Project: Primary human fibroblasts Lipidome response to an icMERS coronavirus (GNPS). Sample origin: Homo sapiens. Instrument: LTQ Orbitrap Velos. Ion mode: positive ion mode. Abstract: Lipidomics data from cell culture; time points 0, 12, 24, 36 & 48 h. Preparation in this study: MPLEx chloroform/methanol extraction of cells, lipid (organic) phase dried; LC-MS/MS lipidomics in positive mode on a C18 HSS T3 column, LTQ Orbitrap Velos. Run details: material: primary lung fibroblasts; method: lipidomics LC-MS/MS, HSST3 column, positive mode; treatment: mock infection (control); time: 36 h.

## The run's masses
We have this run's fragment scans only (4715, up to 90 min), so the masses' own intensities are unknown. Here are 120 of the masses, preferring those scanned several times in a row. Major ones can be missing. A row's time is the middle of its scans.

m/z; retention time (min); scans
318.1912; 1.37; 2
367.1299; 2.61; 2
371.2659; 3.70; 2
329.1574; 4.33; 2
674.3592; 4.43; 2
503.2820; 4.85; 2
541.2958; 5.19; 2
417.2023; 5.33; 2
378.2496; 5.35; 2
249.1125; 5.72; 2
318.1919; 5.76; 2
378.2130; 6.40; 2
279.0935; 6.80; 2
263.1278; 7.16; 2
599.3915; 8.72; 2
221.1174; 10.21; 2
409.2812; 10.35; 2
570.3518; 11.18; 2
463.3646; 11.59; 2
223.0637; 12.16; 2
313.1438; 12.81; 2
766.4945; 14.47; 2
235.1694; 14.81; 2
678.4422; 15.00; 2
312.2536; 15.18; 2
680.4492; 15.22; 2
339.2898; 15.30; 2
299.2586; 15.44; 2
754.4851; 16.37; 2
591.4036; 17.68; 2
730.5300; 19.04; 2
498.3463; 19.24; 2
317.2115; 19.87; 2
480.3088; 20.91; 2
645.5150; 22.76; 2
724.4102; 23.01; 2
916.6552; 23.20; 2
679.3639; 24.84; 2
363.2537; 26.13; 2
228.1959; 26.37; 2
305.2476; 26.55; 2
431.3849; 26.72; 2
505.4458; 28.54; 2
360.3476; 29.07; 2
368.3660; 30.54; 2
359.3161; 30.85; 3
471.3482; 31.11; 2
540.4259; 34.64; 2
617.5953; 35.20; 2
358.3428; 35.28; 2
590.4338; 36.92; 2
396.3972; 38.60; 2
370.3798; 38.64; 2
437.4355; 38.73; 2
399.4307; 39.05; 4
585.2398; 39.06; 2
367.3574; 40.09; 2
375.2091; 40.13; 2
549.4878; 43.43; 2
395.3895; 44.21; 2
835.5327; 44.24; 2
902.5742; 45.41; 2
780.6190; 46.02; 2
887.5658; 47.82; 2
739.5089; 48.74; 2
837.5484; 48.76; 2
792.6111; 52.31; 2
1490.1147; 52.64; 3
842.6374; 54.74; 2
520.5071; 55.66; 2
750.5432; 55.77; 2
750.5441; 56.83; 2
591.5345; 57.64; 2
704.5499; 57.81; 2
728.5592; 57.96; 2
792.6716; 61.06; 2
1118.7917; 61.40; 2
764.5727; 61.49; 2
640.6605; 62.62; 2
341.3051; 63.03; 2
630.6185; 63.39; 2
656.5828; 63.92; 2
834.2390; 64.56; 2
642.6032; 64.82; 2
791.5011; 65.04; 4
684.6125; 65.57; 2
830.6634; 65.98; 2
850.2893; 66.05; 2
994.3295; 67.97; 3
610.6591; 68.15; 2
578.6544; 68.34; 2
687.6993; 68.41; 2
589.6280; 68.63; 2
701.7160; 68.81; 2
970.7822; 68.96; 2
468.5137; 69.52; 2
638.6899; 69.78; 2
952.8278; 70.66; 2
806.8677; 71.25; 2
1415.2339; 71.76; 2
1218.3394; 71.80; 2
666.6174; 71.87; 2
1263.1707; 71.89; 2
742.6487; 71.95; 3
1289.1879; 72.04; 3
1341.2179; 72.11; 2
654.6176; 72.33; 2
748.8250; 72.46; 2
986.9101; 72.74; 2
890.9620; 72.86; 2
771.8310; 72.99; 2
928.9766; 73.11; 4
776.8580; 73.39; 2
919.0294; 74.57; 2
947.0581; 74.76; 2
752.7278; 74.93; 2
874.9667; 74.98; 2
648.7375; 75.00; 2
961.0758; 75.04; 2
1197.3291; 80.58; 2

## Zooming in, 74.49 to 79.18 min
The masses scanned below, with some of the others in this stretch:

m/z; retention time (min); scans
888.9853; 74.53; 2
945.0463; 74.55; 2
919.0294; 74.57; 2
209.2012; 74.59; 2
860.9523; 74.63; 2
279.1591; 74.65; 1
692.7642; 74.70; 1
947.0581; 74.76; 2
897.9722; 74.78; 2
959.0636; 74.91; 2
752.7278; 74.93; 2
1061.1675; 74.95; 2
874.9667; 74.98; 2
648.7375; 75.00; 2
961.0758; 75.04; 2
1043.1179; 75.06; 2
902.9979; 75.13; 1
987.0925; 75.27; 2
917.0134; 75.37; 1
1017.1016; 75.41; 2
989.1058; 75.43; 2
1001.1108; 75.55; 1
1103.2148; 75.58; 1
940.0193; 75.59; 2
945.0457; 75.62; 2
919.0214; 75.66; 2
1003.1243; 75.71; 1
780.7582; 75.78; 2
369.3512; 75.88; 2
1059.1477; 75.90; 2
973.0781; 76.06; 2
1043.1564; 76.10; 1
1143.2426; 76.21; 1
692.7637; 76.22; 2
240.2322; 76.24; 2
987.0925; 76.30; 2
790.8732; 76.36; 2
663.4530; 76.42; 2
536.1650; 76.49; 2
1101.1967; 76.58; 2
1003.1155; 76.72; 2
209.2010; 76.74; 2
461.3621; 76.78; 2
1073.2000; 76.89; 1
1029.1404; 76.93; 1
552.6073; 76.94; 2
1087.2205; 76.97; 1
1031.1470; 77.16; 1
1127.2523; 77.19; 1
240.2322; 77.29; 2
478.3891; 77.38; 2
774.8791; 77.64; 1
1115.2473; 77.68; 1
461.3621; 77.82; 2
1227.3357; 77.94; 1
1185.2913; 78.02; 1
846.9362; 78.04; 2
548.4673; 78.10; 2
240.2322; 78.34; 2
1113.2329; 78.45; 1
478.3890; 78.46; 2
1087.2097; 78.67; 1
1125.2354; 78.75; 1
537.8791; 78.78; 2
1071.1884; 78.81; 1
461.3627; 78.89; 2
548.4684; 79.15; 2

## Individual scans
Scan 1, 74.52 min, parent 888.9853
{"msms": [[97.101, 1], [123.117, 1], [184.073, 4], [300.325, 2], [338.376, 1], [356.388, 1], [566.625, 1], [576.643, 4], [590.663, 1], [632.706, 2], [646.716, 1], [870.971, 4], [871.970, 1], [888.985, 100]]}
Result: Neutral losses: H2O to 870.971. Fragments with one fitting formula: 123.117 C9H15+, 97.101 C7H13+.

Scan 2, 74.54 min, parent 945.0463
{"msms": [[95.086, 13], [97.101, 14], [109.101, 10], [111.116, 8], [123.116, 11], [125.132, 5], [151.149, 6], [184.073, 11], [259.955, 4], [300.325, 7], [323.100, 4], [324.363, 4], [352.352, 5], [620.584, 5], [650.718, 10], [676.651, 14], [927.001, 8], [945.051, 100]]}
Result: Fragments with one fitting formula: 151.149 C11H19+, 125.132 C9H17+, 123.116 C9H15+, 111.116 C8H15+, 109.101 C8H13+, 97.101 C7H13+, 95.086 C7H11+.

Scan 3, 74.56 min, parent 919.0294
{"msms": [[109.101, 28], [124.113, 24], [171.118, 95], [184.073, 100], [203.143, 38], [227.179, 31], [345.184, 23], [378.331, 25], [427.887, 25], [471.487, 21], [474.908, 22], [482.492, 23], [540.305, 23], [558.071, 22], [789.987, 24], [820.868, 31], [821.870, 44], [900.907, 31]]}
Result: Neutral losses: C5H7NO3 to 789.987. Fragments with one fitting formula: 171.118 C13H15+, 124.113 C8H14N+, 109.101 C8H13+.

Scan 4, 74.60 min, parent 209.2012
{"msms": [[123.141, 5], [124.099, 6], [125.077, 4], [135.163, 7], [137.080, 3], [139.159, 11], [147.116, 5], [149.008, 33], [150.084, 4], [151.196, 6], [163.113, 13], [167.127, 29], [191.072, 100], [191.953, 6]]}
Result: Ion formula C13H25N2+; adduct and structure open. A better scan would help confirm this. Some main peaks are unassigned, so the spectrum may be mixed.

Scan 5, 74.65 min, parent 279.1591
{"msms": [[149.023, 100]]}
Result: [M+H]+ of C16H22O4; a weak lead is Dibutyl phthalate, CCCCOC(=O)c1ccccc1C(=O)OCCCC or something close to it. Confidence 0.52. Likely class: Benzene and substituted derivatives.
Assigned peaks: 149.023 = C8H5O3+ loss of C8H18O

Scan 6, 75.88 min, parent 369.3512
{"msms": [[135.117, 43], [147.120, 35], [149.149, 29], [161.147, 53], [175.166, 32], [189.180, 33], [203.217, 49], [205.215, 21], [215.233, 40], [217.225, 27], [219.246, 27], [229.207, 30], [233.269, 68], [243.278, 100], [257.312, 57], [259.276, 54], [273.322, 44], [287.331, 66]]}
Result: Ion formula C27H45+; adduct and structure open. A better scan would help confirm this. Some main peaks are unassigned, so the spectrum may be mixed.

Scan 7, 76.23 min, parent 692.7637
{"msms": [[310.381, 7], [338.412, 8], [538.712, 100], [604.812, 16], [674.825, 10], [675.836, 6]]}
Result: Reads as inorganic or metal-containing ion. Confidence 0.80.

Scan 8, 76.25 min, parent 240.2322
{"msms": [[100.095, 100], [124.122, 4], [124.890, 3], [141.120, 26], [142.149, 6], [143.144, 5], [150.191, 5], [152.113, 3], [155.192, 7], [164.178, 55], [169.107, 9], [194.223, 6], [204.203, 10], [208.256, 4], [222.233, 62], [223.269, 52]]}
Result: Best ion formula, uncertain: C15H30NO+. Some main peaks are unassigned, so the spectrum may be mixed.

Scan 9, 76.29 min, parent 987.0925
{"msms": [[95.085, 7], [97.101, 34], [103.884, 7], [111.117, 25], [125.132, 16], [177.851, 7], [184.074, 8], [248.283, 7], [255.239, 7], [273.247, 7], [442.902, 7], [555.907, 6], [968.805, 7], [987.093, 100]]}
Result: Fragments with one fitting formula: 125.132 C9H17+, 111.117 C8H15+, 97.101 C7H13+, 95.085 C7H11+.

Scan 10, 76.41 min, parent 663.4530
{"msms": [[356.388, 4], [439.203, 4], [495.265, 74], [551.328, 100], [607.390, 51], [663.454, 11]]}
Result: [M+H]+ of C42H63O4P; probably Tris(2,4-di-tert-butylphenyl)phosphate, CC(C)(C)c1ccc(OP(=O)(Oc2ccc(C(C)(C)C)cc2C(C)(C)C)Oc2ccc(C(C)(C)C)cc2C(C)(C)C)c(C(C)(C)C)c1 or a near isomer. Confidence 0.75. Likely class: Organic phosphoric acids and derivatives.
Assigned peaks: 439.203 = C26H32O4P+; 495.265 = C30H40O4P+ loss of C12H24; 551.328 = C34H48O4P+ loss of C8H16; 607.390 = C38H56O4P+ loss of C4H8; 663.454 = C42H64O4P+ precursor
Ranked candidates for C42H63O4P [M+H]+: Tris(2,4-di-tert-butylphenyl)phosphate, CC(C)(C)c1ccc(OP(=O)(Oc2ccc(C(C)(C)C)cc2C(C)(C)C)Oc2ccc(C(C)(C)C)cc2C(C)(C)C)c(C(C)(C)C)c1: 0.49; tris(3,5-ditert-butylphenyl) phosphate, CC(C)(C)c1cc(OP(=O)(Oc2cc(C(C)(C)C)cc(C(C)(C)C)c2)Oc2cc(C(C)(C)C)cc(C(C)(C)C)c2)cc(C(C)(C)C)c1: 0.04; not listed: 0.47

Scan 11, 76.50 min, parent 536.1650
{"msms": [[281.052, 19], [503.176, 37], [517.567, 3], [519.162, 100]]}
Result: Reads as siloxane background ion. A better scan would help confirm this. Confidence 0.93.

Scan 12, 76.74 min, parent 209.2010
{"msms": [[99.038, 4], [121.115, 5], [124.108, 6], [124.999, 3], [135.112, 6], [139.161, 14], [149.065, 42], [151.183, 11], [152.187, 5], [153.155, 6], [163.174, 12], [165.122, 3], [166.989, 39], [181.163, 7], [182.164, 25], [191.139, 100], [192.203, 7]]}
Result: Ion formula C13H25N2+; adduct and structure open. A better scan would help confirm this. Some main peaks are unassigned, so the spectrum may be mixed.

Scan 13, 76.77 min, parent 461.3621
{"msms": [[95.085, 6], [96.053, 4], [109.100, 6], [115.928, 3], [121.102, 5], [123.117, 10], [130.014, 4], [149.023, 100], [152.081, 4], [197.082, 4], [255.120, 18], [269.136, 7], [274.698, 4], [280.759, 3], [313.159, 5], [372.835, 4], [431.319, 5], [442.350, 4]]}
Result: Ion C29H49O4+, likely [M+H]+ of C29H48O4; structure open. A better scan would help confirm this. Confidence 0.72.
Assigned peaks: 95.085 = C7H11+; 121.102 = C9H13+; 123.117 = C9H15+; 149.023 = C8H5O3+

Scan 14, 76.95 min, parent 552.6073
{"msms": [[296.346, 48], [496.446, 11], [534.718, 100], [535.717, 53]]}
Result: Best ion formula, uncertain: C37H78NO+. A better scan would help confirm this.

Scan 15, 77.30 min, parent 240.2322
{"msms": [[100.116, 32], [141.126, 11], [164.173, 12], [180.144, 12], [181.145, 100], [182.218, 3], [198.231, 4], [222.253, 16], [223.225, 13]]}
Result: Best ion formula, uncertain: C15H30NO+. A better scan would help confirm this.

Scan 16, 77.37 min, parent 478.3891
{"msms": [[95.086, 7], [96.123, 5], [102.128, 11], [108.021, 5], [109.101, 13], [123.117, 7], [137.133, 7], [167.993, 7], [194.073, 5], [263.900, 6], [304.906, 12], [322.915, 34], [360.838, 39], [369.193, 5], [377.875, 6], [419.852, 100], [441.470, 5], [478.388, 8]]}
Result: Best ion formula, uncertain: C29H52NO4+. A better scan would help confirm this. Some main peaks are unassigned, so the spectrum may be mixed.

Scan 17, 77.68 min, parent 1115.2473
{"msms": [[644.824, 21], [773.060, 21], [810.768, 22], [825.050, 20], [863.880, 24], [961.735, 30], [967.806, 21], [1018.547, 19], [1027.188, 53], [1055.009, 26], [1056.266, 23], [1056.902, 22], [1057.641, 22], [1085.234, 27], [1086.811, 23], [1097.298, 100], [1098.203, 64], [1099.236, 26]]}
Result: Neutral losses: CH2O to 1085.234.

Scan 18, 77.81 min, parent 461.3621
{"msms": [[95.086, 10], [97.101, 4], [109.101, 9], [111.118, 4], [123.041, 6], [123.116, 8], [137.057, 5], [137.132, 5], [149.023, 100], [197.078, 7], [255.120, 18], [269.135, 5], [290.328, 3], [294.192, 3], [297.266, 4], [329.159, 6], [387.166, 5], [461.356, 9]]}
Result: Best ion formula, uncertain: C29H49O4+. A better scan would help confirm this. Confidence 0.69.
Assigned peaks: 95.086 = C7H11+; 109.101 = C8H13+; 111.118 = C8H15+; 123.116 = C9H15+; 137.132 = C10H17+; 149.023 = C8H5O3+
Ranked candidates for C29H48O4 [M+H]+: 1-O-decyl 2-O-undecyl benzene-1,2-dicarboxylate, CCCCCCCCCCCOC(=O)c1ccccc1C(=O)OCCCCCCCCCC: 0.11; 1-O-decyl 2-O-(9-methyldecyl) benzene-1,2-dicarboxylate, CCCCCCCCCCOC(=O)c1ccccc1C(=O)OCCCCCCCCC(C)C: 0.04; 1-O-hexadecyl 2-O-(3-methylbutyl) benzene-1,2-dicarboxylate, CCCCCCCCCCCCCCCCOC(=O)c1ccccc1C(=O)OCCC(C)C: 0.03; not listed: 0.82

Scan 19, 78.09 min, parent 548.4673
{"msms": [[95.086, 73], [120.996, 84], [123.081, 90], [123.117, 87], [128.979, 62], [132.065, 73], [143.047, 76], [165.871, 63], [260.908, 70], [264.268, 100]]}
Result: Best ion formula, uncertain: C34H62NO4+. Confidence 0.83.
Assigned peaks: 95.086 = C7H11+; 123.081 = C8H11O+; 123.117 = C9H15+; 132.065 = C5H10NO3+; 264.268 = C18H34N+
Ranked candidates for C34H61NO4 [M+H]+: CCCCCCC=CCOC(=O)C=CCCCCCNCCCCCCCC(=O)OCC=CCCCCCC: 0.13; not listed: 0.87

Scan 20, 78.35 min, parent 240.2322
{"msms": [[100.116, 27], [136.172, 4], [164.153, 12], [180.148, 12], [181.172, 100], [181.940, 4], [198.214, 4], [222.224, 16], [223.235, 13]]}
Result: Best ion formula, uncertain: C15H30NO+. Some main peaks are unassigned, so the spectrum may be mixed.

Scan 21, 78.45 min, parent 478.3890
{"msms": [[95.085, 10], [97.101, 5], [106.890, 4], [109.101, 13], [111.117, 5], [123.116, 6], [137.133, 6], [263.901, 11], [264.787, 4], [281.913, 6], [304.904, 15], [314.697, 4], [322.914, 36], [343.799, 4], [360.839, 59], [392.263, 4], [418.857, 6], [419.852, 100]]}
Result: Best ion formula, uncertain: C29H52NO4+. A better scan would help confirm this. Some main peaks are unassigned, so the spectrum may be mixed.

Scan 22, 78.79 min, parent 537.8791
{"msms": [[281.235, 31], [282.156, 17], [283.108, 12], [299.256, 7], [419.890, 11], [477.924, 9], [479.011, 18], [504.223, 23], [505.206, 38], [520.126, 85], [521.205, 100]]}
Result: Reads as inorganic or metal-containing ion. A better scan would help confirm this. Confidence 0.78.

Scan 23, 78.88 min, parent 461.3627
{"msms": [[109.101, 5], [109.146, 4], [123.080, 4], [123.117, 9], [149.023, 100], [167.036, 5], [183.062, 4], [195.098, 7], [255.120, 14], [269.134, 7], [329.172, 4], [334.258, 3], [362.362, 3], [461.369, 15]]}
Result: Ion C29H49O4+, likely [M+H]+ of C29H48O4; structure open. Confidence 0.91. Likely class: Benzene and substituted derivatives. A better scan would help confirm this.
Assigned peaks: 109.101 = C8H13+; 123.080 = C8H11O+; 123.117 = C9H15+; 149.023 = C8H5O3+
Ranked candidates for C29H48O4 [M+H]+: 1-O-decyl 2-O-undecyl benzene-1,2-dicarboxylate, CCCCCCCCCCCOC(=O)c1ccccc1C(=O)OCCCCCCCCCC: 0.17; 2-henicosoxycarbonylbenzoic acid, CCCCCCCCCCCCCCCCCCCCCOC(=O)c1ccccc1C(=O)O: 0.13; not listed: 0.70

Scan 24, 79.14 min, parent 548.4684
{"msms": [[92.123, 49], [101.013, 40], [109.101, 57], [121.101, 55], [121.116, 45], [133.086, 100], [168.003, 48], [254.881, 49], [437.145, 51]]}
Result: Best ion formula, uncertain: C34H62NO4+.

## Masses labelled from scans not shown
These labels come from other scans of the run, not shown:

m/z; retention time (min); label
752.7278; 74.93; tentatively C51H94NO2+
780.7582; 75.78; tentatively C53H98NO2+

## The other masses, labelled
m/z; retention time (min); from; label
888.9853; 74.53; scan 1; no label
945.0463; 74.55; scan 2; no label
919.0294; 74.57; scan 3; no label
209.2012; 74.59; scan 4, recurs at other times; probably C13H25N2+ (the spectrum may be mixed) (perhaps background, or a peak's tail)
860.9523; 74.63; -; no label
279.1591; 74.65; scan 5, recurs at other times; tentatively Dibutyl phthalate or an isomer, C16H22O4 [M+H]+, usually a lab contaminant (perhaps background, or a peak's tail)
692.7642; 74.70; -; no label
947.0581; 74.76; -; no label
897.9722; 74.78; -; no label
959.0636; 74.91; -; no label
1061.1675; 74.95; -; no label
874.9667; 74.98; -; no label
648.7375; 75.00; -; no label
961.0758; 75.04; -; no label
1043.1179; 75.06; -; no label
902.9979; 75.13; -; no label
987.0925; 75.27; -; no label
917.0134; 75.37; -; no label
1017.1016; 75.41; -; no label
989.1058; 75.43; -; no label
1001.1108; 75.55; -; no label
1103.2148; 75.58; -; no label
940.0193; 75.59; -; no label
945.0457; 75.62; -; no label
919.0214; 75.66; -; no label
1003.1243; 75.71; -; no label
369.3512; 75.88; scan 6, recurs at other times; probably C27H45+ (the spectrum may be mixed) (perhaps background, or a peak's tail)
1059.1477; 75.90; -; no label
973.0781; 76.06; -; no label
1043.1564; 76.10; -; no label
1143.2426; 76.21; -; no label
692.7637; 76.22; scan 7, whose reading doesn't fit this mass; no label
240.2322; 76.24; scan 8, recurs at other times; tentatively C15H30NO+ (the spectrum may be mixed) (perhaps background, or a peak's tail)
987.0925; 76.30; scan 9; no label
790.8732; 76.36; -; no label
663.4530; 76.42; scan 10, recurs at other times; likely Tris(2,4-di-tert-butylphenyl)phosphate or an isomer, C42H63O4P [M+H]+, usually a lab contaminant (perhaps background, or a peak's tail)
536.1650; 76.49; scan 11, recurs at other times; probably a siloxane background ion (perhaps background, or a peak's tail)
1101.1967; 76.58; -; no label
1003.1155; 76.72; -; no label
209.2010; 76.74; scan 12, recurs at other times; probably C13H25N2+ (the spectrum may be mixed) (perhaps background, or a peak's tail)
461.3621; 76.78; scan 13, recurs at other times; probably C29H48O4 [M+H]+ (perhaps background, or a peak's tail)
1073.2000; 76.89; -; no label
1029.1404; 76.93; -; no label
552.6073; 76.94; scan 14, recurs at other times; tentatively C37H78NO+ (perhaps background, or a peak's tail)
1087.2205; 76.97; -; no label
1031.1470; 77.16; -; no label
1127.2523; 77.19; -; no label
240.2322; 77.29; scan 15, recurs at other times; tentatively C15H30NO+ (perhaps background, or a peak's tail)
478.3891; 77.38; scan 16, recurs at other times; tentatively C29H52NO4+ (the spectrum may be mixed) (perhaps background, or a peak's tail)
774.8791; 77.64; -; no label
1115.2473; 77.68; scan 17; no label
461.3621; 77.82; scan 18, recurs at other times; tentatively C29H49O4+ (perhaps background, or a peak's tail)
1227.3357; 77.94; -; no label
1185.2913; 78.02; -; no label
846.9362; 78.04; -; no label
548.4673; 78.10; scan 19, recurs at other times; tentatively C34H62NO4+ (perhaps background, or a peak's tail)
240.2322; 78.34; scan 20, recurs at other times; tentatively C15H30NO+ (the spectrum may be mixed) (perhaps background, or a peak's tail)
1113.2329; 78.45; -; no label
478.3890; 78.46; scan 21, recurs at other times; tentatively C29H52NO4+ (the spectrum may be mixed) (perhaps background, or a peak's tail)
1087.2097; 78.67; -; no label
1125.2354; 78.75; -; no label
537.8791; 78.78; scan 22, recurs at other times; probably an inorganic or metal-containing ion (perhaps background, or a peak's tail)
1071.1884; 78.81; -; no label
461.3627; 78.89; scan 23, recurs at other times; probably C29H48O4 [M+H]+ (perhaps background, or a peak's tail)
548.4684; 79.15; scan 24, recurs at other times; tentatively C34H62NO4+ (perhaps background, or a peak's tail)